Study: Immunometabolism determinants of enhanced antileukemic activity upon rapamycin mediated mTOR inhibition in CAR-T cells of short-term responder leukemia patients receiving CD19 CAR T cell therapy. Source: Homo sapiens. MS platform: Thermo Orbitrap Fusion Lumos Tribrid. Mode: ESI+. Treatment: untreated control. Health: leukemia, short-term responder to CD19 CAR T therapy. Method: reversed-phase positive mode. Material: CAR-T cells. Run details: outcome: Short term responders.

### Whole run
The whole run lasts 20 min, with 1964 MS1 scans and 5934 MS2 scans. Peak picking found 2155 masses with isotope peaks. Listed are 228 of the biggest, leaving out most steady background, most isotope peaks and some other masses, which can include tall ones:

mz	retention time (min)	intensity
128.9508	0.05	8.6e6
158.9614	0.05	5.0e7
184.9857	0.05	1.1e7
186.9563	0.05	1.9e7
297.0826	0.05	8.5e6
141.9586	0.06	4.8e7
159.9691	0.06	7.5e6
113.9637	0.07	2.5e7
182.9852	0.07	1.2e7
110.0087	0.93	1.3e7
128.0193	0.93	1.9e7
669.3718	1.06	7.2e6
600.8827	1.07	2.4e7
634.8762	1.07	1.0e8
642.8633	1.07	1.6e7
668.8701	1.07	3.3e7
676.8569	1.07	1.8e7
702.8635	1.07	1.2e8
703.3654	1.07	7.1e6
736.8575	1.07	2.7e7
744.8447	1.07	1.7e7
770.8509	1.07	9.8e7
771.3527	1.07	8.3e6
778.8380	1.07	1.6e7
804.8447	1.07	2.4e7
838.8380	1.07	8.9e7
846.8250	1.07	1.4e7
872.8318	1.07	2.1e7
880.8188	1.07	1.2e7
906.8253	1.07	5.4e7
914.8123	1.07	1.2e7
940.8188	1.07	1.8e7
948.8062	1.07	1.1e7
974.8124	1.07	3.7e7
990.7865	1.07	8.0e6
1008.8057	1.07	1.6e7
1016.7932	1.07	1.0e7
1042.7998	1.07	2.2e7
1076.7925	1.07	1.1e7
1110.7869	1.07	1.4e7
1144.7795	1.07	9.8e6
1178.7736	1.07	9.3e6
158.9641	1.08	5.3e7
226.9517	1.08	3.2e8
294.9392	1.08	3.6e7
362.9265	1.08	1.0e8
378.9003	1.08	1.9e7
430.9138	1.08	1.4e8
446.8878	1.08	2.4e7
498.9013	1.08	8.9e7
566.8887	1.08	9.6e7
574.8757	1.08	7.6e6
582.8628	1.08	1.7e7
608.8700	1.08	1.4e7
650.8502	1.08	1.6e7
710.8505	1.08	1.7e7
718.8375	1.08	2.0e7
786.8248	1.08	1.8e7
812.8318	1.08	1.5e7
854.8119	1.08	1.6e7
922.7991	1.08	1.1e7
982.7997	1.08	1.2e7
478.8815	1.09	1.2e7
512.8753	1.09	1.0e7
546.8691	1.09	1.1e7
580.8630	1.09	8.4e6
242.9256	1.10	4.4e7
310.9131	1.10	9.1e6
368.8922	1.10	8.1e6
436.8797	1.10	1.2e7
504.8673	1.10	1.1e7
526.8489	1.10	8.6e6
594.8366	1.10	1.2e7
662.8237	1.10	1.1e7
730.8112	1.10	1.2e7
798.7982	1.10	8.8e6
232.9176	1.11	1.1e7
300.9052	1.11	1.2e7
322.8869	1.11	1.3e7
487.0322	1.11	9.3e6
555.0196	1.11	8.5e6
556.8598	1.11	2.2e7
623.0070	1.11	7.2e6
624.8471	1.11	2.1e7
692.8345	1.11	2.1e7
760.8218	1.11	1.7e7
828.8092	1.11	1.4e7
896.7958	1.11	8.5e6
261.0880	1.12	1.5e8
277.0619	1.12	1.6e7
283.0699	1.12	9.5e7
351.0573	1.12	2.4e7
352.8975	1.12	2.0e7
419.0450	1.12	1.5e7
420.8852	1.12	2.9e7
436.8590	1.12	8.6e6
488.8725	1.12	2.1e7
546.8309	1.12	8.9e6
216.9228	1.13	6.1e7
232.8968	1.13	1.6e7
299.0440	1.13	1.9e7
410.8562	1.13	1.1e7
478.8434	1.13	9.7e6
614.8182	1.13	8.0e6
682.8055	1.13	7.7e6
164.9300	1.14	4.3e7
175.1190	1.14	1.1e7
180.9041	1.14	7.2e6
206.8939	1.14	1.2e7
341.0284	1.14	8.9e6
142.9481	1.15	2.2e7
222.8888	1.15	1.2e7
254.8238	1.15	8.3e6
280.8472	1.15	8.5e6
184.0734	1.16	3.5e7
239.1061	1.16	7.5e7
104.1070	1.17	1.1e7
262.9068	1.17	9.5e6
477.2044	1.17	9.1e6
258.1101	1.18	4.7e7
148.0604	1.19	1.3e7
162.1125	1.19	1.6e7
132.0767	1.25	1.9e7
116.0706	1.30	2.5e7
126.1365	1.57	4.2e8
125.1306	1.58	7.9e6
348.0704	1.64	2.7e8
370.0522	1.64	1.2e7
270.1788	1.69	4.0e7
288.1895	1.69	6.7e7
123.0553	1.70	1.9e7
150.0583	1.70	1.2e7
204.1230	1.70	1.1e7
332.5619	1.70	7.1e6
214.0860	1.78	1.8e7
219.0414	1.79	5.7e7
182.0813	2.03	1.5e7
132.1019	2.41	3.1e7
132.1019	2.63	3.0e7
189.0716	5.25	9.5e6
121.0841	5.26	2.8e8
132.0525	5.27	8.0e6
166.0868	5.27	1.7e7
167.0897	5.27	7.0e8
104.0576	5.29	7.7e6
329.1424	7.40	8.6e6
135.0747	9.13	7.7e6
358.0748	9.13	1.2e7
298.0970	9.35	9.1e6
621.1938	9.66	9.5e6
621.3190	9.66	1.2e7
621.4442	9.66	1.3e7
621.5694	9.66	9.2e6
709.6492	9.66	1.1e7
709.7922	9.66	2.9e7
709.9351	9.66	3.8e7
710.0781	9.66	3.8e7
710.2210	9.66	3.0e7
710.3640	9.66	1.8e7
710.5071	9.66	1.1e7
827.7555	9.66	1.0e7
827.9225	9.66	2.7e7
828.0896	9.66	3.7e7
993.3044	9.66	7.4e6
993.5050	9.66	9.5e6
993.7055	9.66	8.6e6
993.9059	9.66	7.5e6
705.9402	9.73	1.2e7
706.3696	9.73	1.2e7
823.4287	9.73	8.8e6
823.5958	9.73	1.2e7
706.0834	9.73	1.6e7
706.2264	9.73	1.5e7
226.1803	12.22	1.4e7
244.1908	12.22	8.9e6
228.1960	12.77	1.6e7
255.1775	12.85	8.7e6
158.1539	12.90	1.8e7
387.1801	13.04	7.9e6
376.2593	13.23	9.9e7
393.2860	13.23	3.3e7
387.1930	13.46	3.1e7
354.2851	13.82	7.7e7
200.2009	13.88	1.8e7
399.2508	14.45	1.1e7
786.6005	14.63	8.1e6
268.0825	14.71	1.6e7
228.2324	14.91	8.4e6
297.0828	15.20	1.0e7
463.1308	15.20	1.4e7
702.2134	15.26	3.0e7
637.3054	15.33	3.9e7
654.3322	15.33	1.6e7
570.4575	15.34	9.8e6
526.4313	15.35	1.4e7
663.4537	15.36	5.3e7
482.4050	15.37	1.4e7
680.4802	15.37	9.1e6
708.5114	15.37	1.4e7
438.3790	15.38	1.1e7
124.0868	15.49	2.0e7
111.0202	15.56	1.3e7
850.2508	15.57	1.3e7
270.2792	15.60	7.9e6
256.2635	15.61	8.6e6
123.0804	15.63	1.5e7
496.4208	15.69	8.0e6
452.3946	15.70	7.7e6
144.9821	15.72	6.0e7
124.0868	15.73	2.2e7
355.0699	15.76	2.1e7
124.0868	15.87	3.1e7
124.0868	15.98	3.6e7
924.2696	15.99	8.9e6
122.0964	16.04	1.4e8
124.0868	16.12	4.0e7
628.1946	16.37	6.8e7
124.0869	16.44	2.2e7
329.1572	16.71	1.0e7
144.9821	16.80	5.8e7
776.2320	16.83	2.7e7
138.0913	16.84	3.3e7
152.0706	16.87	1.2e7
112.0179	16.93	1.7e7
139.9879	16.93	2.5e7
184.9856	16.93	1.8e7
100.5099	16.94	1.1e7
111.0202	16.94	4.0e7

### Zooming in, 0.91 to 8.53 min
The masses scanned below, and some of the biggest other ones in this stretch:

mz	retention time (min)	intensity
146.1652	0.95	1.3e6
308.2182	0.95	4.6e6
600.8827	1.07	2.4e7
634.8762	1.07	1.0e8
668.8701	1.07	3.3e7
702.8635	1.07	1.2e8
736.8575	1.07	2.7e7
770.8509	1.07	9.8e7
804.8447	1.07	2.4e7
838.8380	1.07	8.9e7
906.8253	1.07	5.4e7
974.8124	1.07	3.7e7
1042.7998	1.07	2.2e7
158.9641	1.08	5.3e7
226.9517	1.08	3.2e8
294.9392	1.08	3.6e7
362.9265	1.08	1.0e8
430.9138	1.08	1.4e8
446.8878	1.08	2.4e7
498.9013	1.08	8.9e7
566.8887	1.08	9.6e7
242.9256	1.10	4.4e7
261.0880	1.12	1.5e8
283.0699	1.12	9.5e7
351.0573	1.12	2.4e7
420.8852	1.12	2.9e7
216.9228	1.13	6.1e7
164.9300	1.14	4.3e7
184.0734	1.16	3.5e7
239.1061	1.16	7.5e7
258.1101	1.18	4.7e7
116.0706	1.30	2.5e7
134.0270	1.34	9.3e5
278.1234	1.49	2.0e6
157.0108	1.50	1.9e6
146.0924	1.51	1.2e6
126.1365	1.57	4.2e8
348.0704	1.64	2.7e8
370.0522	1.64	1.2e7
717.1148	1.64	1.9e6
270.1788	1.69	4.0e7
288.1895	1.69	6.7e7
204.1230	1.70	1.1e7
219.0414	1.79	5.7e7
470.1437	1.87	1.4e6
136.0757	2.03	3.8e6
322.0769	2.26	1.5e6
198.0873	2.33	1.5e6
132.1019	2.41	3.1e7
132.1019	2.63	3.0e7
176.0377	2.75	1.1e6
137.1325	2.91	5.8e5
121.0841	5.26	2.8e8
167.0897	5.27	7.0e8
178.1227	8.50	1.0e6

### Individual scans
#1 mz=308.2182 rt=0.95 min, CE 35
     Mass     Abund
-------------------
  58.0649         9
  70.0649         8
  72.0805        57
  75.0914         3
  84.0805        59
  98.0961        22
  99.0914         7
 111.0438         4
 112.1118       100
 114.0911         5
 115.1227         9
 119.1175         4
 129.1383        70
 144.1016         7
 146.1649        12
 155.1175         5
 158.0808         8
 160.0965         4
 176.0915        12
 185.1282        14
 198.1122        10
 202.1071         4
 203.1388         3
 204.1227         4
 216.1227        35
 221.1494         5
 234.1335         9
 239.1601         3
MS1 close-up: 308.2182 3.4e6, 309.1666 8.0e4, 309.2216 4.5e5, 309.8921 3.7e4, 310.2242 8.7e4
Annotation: Ion C13H30N3O5+, likely [M+H]+ of C13H29N3O5; structure open. Confidence 0.93.
Assigned peaks:
- 234.1335 C10H20NO5+ (loss of C3H10N2)
- 221.1494 C9H21N2O4+ (loss of C4H9NO)
- 216.1227 C10H18NO4+
- 198.1122 C10H16NO3+
- 176.0915 C7H14NO4+
- 158.0808 C7H12NO3+
- 155.1175 C8H15N2O+
- 146.1649 C7H20N3+
- 144.1016 C7H14NO2+
- 129.1383 C7H17N2+
- 115.1227 C6H15N2+
- 114.0911 C6H12NO+
- 112.1118 C7H14N+
- 111.0438 C6H7O2+
- 99.0914 C5H11N2+
- 98.0961 C6H12N+
- 84.0805 C5H10N+
- 72.0805 C4H10N+
- 70.0649 C4H8N+
- 58.0649 C3H8N+

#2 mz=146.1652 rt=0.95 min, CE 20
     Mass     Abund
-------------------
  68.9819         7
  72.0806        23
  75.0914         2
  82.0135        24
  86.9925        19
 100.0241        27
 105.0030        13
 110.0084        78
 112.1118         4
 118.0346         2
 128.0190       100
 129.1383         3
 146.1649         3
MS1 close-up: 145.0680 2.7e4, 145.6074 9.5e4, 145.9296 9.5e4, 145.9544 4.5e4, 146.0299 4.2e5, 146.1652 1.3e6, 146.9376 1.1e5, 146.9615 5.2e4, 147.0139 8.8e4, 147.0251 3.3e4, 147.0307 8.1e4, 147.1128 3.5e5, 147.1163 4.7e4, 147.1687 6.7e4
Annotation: Comes out with scan 1, whose fragments include this mass, so it may be a piece formed before the scan. Without that clue: The ion is C7H20N3+. Much of the strong signal is not assigned to this ion.

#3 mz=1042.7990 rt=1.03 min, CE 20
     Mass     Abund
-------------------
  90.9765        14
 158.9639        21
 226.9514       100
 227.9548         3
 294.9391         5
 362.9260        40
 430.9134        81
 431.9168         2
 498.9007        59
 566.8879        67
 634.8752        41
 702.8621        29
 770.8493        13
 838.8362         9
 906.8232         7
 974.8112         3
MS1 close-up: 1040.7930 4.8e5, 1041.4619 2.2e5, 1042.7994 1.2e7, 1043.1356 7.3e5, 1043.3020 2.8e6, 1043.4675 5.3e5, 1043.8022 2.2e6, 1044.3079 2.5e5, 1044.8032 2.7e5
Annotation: Likely salt cluster ion. Confidence 0.95.

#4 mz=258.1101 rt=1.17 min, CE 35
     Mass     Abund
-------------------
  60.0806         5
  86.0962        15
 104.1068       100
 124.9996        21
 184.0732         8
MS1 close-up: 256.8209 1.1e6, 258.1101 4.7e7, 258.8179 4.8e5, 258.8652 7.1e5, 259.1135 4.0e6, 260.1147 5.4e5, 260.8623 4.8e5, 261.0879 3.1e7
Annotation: C8H20NO6P, seen as [M+H]+. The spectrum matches Glycero-3-phosphocholine, C[N+](C)(C)CCOP(=O)([O-])OCC(O)CO (MSI level 2).
Assigned peaks:
- 184.0732 C5H15NO4P+ (loss of C3H6O2)
- 124.9996 C2H6O4P+
- 104.1068 C5H14NO+
- 86.0962 C5H12N+
- 60.0806 C3H10N+

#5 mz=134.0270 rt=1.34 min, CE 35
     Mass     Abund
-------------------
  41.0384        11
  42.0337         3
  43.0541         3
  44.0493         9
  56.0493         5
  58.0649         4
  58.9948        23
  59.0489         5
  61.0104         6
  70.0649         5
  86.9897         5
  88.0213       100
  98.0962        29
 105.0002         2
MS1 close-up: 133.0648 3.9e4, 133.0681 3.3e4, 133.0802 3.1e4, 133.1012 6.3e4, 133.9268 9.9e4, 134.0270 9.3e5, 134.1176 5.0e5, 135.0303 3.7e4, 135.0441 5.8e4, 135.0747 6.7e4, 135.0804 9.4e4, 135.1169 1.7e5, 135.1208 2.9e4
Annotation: [M+H]+ of C4H7NO2S. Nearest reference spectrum Thiazolidine-4-carboxylic acid, O=C(O)C1CSCN1; the fit is partial, so an isomer is as likely.
Assigned peaks:
- 105.0002 C3H5O2S+ (loss of CH3N)
- 88.0213 C3H6NS+ (loss of CH2O2)
- 86.9897 C3H3OS+ (loss of CH5NO)
- 61.0104 C2H5S+ (loss of C2H3NO2)
- 58.9948 C2H3S+ (loss of C2H5NO2)
- 44.0493 C2H6N+ (loss of C2H2O2S)
- 42.0337 C2H4N+ (loss of C2H4O2S)

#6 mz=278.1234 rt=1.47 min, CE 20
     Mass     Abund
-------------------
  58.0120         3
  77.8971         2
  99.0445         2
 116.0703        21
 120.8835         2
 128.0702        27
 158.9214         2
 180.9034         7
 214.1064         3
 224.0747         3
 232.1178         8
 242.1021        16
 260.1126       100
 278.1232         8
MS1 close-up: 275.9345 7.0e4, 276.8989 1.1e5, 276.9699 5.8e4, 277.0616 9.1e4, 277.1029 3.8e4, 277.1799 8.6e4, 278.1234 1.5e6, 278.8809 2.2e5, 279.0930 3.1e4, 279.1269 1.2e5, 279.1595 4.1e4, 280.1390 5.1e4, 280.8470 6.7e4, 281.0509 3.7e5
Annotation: Ion C11H20NO7+, likely [M+H]+ of C11H19NO7; structure open. Confidence 0.98.
Structure candidates for C11H19NO7 [M+H]+, most likely first:
- N-(1-Deoxy-1-fructosyl)proline, O=C(O)C1CCCN1CC1(O)OC(CO)C(O)C1O: 0.27
- O=C(O)C1CCCN1CC1(O)OCC(O)C(O)C1O: 0.16
- O=C(OCC1OC(O)C(O)C(O)C1O)C1CCCN1: 0.04
- O=CC(O)C(O)C(O)C(O)CN1CCCC1C(=O)O (in silico): 0.04
- none of these: 0.49
Assigned peaks:
- 278.1232 C11H20NO7+ (precursor)
- 260.1126 C11H18NO6+ (loss of H2O)
- 242.1021 C11H16NO5+ (loss of 2 H2O)
- 232.1178 C10H18NO5+ (loss of CH2O2)
- 128.0702 C6H10NO2+
- 116.0703 C5H10NO2+

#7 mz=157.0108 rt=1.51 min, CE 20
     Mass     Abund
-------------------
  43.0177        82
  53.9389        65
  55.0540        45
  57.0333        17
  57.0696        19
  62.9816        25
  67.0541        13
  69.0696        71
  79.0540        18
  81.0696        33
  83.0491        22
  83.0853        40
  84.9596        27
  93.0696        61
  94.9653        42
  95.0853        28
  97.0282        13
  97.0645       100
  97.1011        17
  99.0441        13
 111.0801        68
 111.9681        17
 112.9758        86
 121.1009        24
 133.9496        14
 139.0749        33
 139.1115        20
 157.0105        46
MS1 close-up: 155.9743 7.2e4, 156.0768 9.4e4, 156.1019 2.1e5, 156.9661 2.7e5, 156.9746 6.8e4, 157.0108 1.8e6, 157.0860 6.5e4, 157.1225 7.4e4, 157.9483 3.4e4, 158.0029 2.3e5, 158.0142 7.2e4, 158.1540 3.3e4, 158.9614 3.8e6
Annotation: Low-mass fragments fit 57.0333 C3H5O+, 43.0177 C2H3O+. No confident formula. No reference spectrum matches.

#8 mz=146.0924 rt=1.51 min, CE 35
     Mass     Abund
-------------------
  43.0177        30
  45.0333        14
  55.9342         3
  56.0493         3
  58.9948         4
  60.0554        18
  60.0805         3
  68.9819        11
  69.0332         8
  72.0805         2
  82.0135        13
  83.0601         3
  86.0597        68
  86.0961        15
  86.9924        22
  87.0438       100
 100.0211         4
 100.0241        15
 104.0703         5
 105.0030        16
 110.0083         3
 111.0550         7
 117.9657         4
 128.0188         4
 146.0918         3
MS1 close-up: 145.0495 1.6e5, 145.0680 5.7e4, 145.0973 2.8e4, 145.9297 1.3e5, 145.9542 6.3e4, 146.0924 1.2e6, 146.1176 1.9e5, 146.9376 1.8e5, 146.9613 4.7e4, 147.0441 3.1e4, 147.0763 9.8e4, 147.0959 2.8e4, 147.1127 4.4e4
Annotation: Tentative: 4-guanidinobutanoic acid (C5H11N3O2, [M+H]+), N=C(N)NCCCC(=O)O, or a close isomer.
Assigned peaks:
- 146.0918 C5H12N3O2+ (precursor)
- 111.0550 C5H7N2O+ (loss of H2O + NH3)
- 104.0703 C4H10NO2+ (loss of CH2N2)
- 87.0438 C4H7O2+ (loss of CH5N3)
- 86.0597 C4H8NO+ (loss of CH4N2O)
- 83.0601 C4H7N2+ (loss of CH5NO2)
- 69.0332 C4H5O+ (loss of CH7N3O)
- 56.0493 C3H6N+ (loss of C2H6N2O2)
- 45.0333 C2H5O+
- 43.0177 C2H3O+

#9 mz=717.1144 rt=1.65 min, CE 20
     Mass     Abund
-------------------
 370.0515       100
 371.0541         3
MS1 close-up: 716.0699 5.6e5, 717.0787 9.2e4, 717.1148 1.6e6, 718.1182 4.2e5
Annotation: The ion is C20H28N10NaO14P2+. Another ion of the same compound would help confirm this. Confidence 0.96.

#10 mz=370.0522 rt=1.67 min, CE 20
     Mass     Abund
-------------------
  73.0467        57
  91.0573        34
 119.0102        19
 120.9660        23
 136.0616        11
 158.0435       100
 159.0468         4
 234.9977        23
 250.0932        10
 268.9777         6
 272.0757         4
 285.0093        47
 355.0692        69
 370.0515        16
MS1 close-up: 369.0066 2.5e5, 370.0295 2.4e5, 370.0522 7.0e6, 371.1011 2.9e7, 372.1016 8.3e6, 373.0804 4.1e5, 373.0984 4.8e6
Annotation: [M+Na]+ of C10H14N5O7P; best candidate, uncertain: adenosine 5'-monophosphate, Nc1ncnc2c1ncn2C1OC(COP(=O)(O)O)C(O)C1O.

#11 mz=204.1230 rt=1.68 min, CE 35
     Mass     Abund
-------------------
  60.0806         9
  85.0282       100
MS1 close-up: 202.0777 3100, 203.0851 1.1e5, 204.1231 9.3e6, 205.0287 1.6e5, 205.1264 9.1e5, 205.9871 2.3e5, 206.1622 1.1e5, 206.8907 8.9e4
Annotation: The ion is C9H18NO4+. Confidence 1.00. Likely class: Carboxylic acids and derivatives.
Assigned peaks:
- 85.0282 C4H5O2+
- 60.0806 C3H10N+

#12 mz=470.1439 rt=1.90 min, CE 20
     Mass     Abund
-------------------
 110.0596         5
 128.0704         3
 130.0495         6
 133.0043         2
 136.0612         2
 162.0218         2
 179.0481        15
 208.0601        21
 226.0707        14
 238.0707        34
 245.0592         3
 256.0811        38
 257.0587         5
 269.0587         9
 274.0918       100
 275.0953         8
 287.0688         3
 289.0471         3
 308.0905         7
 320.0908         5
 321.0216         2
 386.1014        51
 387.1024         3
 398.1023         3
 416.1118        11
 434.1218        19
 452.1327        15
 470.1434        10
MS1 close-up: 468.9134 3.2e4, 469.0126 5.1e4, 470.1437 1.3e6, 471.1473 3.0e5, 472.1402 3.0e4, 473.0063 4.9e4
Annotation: Losses from the precursor: H2O to 452.1327, 2 H2O to 434.1218, 3 H2O to 416.1118. Low-mass fragments fit 130.0495 C5H8NO3+. No confident formula. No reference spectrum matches.

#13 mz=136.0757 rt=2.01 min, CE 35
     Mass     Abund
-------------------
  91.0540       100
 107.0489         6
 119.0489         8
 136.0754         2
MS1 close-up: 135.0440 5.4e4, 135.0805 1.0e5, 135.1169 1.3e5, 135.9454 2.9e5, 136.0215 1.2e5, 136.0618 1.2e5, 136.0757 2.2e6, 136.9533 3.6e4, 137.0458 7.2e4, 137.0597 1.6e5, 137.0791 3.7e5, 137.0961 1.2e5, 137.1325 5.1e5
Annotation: The ion is C8H10NO+. Confidence 1.00. Likely class: Phenols. May be an in-source fragment.
Assigned peaks:
- 136.0754 C8H10NO+ (precursor)
- 119.0489 C8H7O+ (loss of NH3)
- 107.0489 C7H7O+ (loss of CH3N)
- 91.0540 C7H7+ (loss of CH3NO)

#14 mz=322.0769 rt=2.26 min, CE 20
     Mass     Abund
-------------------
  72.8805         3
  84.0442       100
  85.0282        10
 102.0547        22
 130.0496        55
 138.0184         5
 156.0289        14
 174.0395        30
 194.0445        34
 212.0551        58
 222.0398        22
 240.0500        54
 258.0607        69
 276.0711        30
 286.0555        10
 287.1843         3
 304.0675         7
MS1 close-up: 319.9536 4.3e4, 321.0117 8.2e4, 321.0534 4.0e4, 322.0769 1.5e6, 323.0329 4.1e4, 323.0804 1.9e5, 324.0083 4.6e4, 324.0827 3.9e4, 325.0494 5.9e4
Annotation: Ion C11H16NO10+, likely [M+H]+ of C11H15NO10; structure open. Confidence 0.98.
Structure candidates for C11H15NO10 [M+H]+, most likely first:
- O=C(O)CCC(NC(=O)CC(O)(CC(=O)O)C(=O)O)C(=O)O: 0.37
- O=C(O)CCC(NC(=O)C(O)(CC(=O)O)CC(=O)O)C(=O)O: 0.11
- NC(CCC(=O)O)C(=O)OC(CC(=O)O)(CC(=O)O)C(=O)O: 0.06
- none of these: 0.46
Assigned peaks:
- 286.0555 C11H12NO8+ (loss of 2 H2O)
- 276.0711 C10H14NO8+ (loss of CH2O2)
- 258.0607 C10H12NO7+ (loss of CH2O2 + H2O)
- 240.0500 C10H10NO6+
- 222.0398 C10H8NO5+
- 212.0551 C9H10NO5+
- 194.0445 C9H8NO4+
- 174.0395 C6H8NO5+
- 156.0289 C6H6NO4+
- 138.0184 C6H4NO3+
- 130.0496 C5H8NO3+
- 102.0547 C4H8NO2+
- 85.0282 C4H5O2+
- 84.0442 C4H6NO+

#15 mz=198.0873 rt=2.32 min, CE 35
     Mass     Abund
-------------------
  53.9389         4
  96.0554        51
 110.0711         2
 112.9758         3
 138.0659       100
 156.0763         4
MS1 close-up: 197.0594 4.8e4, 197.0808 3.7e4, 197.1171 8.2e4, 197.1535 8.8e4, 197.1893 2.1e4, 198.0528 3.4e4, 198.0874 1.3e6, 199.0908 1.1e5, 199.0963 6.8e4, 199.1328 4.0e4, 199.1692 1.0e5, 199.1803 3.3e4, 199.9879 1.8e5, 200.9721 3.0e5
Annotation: Ion C8H12N3O3+, likely [M+H]+ of C8H11N3O3; structure open. Confidence 0.99.
Structure candidates for C8H11N3O3 [M+H]+, most likely first:
- 3-(2-acetamido-1H-imidazol-5-yl)propanoic acid, CC(=O)Nc1ncc(CCC(=O)O)[nH]1: 0.19
- CC(=O)Nc1nc[nH]c1CCC(=O)O (in silico): 0.03
- none of these: 0.78
Assigned peaks:
- 138.0659 C6H8N3O+ (loss of C2H4O2)
- 96.0554 C4H6N3+

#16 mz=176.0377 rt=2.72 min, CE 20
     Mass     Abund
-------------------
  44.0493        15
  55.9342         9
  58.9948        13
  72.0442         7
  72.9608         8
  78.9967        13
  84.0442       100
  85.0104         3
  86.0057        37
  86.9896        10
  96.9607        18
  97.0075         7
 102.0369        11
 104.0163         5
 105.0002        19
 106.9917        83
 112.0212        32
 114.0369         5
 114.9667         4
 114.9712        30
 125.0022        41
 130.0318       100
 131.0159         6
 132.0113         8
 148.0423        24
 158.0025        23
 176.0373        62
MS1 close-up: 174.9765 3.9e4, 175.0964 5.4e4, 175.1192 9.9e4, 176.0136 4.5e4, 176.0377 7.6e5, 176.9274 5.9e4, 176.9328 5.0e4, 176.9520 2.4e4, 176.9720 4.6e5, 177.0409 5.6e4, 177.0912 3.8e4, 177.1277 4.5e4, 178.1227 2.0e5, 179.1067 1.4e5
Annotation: The ion is C6H10NO3S+. Confidence 1.00.
Structure candidates, most likely first:
- 2-acetyl-1,3-thiazolidine-4-carboxylic acid, CC(=O)C1NC(C(=O)O)CS1 as [M+H]+: 0.35
- 2-(1,2-dihydroxyethyl)-1,3-thiazolidine-4-carboxylic acid, O=C(O)C1CSC(C(O)CO)N1 as [M+H-H2O]+: 0.04
- O=CCC1NC(C(=O)O)CS1 as [M+H]+ (in silico): 0.03
- none of these: 0.58
Assigned peaks:
- 176.0373 C6H10NO3S+ (precursor)
- 158.0025 C6H6O3S+•
- 148.0423 C5H10NO2S+ (loss of CO)
- 132.0113 C4H6NO2S+ (loss of C2H4O)
- 131.0159 C5H7O2S+ (loss of CH3NO)
- 130.0318 C5H8NOS+ (loss of CH2O2)
- 114.9712 C3HNO2S+•
- 114.0369 C5H8NS+ (loss of CH2O3)
- 112.0212 C5H6NS+ (loss of CH2O2 + H2O)
- 105.0002 C3H5O2S+ (loss of C3H5NO)
- 104.0163 C3H6NOS+ (loss of C3H4O2)
- 102.0369 C4H8NS+ (loss of C2H2O3)
- 86.9896 C3H3OS+ (loss of C3H7NO2)
- 86.0057 C3H4NS+ (loss of C3H6O3)
- 84.0442 C4H6NO+ (loss of C2H4O2S)
- 72.0442 C3H6NO+
- 58.9948 C2H3S+
- 44.0493 C2H6N+

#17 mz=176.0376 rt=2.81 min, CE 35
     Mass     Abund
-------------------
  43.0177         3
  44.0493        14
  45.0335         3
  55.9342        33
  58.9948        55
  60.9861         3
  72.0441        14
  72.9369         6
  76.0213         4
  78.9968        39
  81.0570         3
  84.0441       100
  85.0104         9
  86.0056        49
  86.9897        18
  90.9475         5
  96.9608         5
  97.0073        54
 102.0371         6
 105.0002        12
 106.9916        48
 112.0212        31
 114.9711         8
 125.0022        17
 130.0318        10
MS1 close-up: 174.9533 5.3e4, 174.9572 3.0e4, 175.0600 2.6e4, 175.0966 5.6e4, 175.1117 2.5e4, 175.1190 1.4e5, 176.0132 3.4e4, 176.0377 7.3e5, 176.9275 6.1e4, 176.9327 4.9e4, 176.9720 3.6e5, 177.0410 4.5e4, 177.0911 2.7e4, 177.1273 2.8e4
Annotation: The ion is C6H10NO3S+. Confidence 0.91.
Structure candidates for C6H9NO3S [M+H]+, most likely first:
- 2-acetyl-1,3-thiazolidine-4-carboxylic acid, CC(=O)C1NC(C(=O)O)CS1: 0.18
- none of these: 0.82
Assigned peaks:
- 130.0318 C5H8NOS+ (loss of CH2O2)
- 112.0212 C5H6NS+ (loss of CH2O2 + H2O)
- 105.0002 C3H5O2S+ (loss of C3H5NO)
- 102.0371 C4H8NS+ (loss of C2H2O3)
- 86.9897 C3H3OS+ (loss of C3H7NO2)
- 86.0056 C3H4NS+ (loss of C3H6O3)
- 85.0104 C4H5S+ (loss of C2H5NO3)
- 84.0441 C4H6NO+ (loss of C2H4O2S)
- 76.0213 C2H6NS+
- 72.0441 C3H6NO+
- 58.9948 C2H3S+
- 44.0493 C2H6N+

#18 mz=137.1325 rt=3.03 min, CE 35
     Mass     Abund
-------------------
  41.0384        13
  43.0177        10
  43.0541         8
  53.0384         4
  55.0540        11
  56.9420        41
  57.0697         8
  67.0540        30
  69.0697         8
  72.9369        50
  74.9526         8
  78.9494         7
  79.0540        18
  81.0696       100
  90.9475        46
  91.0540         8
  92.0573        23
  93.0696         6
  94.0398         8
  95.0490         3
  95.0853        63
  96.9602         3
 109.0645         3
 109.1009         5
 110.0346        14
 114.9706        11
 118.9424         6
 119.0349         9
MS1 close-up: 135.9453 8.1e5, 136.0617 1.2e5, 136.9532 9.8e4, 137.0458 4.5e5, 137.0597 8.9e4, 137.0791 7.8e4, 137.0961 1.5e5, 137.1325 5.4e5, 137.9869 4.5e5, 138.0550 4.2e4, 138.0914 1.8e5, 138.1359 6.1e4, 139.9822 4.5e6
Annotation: The ion is C10H17+. Confidence 0.98.
Assigned peaks:
- 109.1009 C8H13+ (loss of C2H4)
- 95.0853 C7H11+ (loss of C3H6)
- 93.0696 C7H9+ (loss of C3H8)
- 81.0696 C6H9+ (loss of C4H8)
- 79.0540 C6H7+ (loss of C4H10)
- 69.0697 C5H9+ (loss of C5H8)
- 67.0540 C5H7+ (loss of C5H10)
- 57.0697 C4H9+ (loss of C6H8)
- 55.0540 C4H7+ (loss of C6H10)
- 43.0541 C3H7+ (loss of C7H10)
- 41.0384 C3H5+ (loss of C7H12)

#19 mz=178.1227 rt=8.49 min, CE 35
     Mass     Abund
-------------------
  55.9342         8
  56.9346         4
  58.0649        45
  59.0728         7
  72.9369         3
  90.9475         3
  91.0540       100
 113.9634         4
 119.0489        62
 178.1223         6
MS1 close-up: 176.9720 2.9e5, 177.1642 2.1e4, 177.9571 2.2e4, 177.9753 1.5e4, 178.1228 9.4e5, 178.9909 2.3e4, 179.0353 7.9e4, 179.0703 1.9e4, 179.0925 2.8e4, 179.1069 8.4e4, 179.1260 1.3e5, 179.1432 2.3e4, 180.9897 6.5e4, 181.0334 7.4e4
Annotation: The ion is C11H16NO+. Confidence 1.00.
Structure candidates for C11H16NO [M]+, most likely first:
- trimethyl-(2-oxo-1-phenylethyl)azanium, C[N+](C)(C)C(C=O)c1ccccc1: 0.09
- (4-formylphenyl)methyl-trimethylazanium, C[N+](C)(C)Cc1ccc(C=O)cc1: 0.09
- trimethyl(phenacyl)azanium, C[N+](C)(C)CC(=O)c1ccccc1: 0.07
- none of these: 0.75
Assigned peaks:
- 178.1223 C11H16NO+ (precursor)
- 119.0489 C8H7O+ (loss of C3H9N)
- 91.0540 C7H7+ (loss of C4H9NO)
- 58.0649 C3H8N+

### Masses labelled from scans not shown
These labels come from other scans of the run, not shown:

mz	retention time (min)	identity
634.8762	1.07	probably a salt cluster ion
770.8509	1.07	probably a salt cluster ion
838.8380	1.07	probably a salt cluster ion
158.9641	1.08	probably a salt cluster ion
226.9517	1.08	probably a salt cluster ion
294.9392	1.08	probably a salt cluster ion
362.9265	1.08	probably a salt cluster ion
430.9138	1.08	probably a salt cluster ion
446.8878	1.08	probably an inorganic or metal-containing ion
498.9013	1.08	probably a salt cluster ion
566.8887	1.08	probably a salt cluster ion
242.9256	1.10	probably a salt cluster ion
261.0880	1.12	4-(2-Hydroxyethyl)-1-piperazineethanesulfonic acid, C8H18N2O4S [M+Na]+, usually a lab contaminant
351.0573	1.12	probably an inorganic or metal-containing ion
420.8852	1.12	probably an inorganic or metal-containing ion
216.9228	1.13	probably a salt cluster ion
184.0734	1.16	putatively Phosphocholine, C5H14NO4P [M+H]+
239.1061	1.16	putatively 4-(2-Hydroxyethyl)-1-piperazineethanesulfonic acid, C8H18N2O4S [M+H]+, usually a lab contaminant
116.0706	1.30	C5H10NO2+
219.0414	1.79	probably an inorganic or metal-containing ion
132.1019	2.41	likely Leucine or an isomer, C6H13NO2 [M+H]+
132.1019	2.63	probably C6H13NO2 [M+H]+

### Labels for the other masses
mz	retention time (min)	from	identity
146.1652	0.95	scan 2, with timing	C7H20N3+, probably an in-source fragment of the molecule that gives 308.2182 (C13H29N3O5)
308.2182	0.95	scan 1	probably C13H29N3O5 [M+H]+
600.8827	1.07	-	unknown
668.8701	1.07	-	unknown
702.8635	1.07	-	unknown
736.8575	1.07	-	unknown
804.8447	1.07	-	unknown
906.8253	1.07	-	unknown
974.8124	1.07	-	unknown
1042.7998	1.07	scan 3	probably a salt cluster ion
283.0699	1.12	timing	probably [M+2Na-H]+ of the molecule that gives 261.0880 (C8H18N2O4S), usually a lab contaminant
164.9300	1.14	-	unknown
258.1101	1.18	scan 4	putatively Glycero-3-phosphocholine, C8H20NO6P [M+H]+
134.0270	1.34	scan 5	tentatively Thiazolidine-4-carboxylic acid or an isomer, C4H7NO2S [M+H]+
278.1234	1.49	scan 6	probably C11H19NO7 [M+H]+
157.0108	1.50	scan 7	unknown
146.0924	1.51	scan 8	tentatively 4-guanidinobutanoic acid or an isomer, C5H11N3O2 [M+H]+
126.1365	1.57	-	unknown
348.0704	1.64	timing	probably [M+H]+ of the molecule that gives 370.0522 (tentatively adenosine 5'-monophosphate)
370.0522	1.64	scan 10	tentatively adenosine 5'-monophosphate, C10H14N5O7P [M+Na]+
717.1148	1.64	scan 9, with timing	probably [2M+Na]+ of the molecule that gives 370.0522 (tentatively adenosine 5'-monophosphate)
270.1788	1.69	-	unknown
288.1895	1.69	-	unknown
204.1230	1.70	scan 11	C9H18NO4+
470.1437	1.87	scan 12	unknown
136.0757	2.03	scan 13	C8H10NO+
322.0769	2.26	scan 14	probably C11H15NO10 [M+H]+
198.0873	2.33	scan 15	probably C8H11N3O3 [M+H]+
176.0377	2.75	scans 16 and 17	C6H10NO3S+
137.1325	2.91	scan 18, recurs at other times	C10H17+ (perhaps background, or a peak's tail)
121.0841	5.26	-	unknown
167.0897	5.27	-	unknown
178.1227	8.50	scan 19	C11H16NO+

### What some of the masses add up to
- At 0.95 min, 2 masses probably come from one molecule, C13H29N3O5: 308.2182 [M+H]+ and 146.1652 fragment.
- At 1.12 min, 2 masses probably come from one molecule, 4-(2-Hydroxyethyl)-1-piperazineethanesulfonic acid (C8H18N2O4S), usually a lab contaminant: 261.0880 [M+Na]+ and 283.0699 [M+2Na-H]+.
- At 1.64 min, 3 masses probably come from one molecule, tentatively adenosine 5'-monophosphate (C10H14N5O7P): 370.0522 [M+Na]+, 348.0704 [M+H]+ and 717.1148 [2M+Na]+.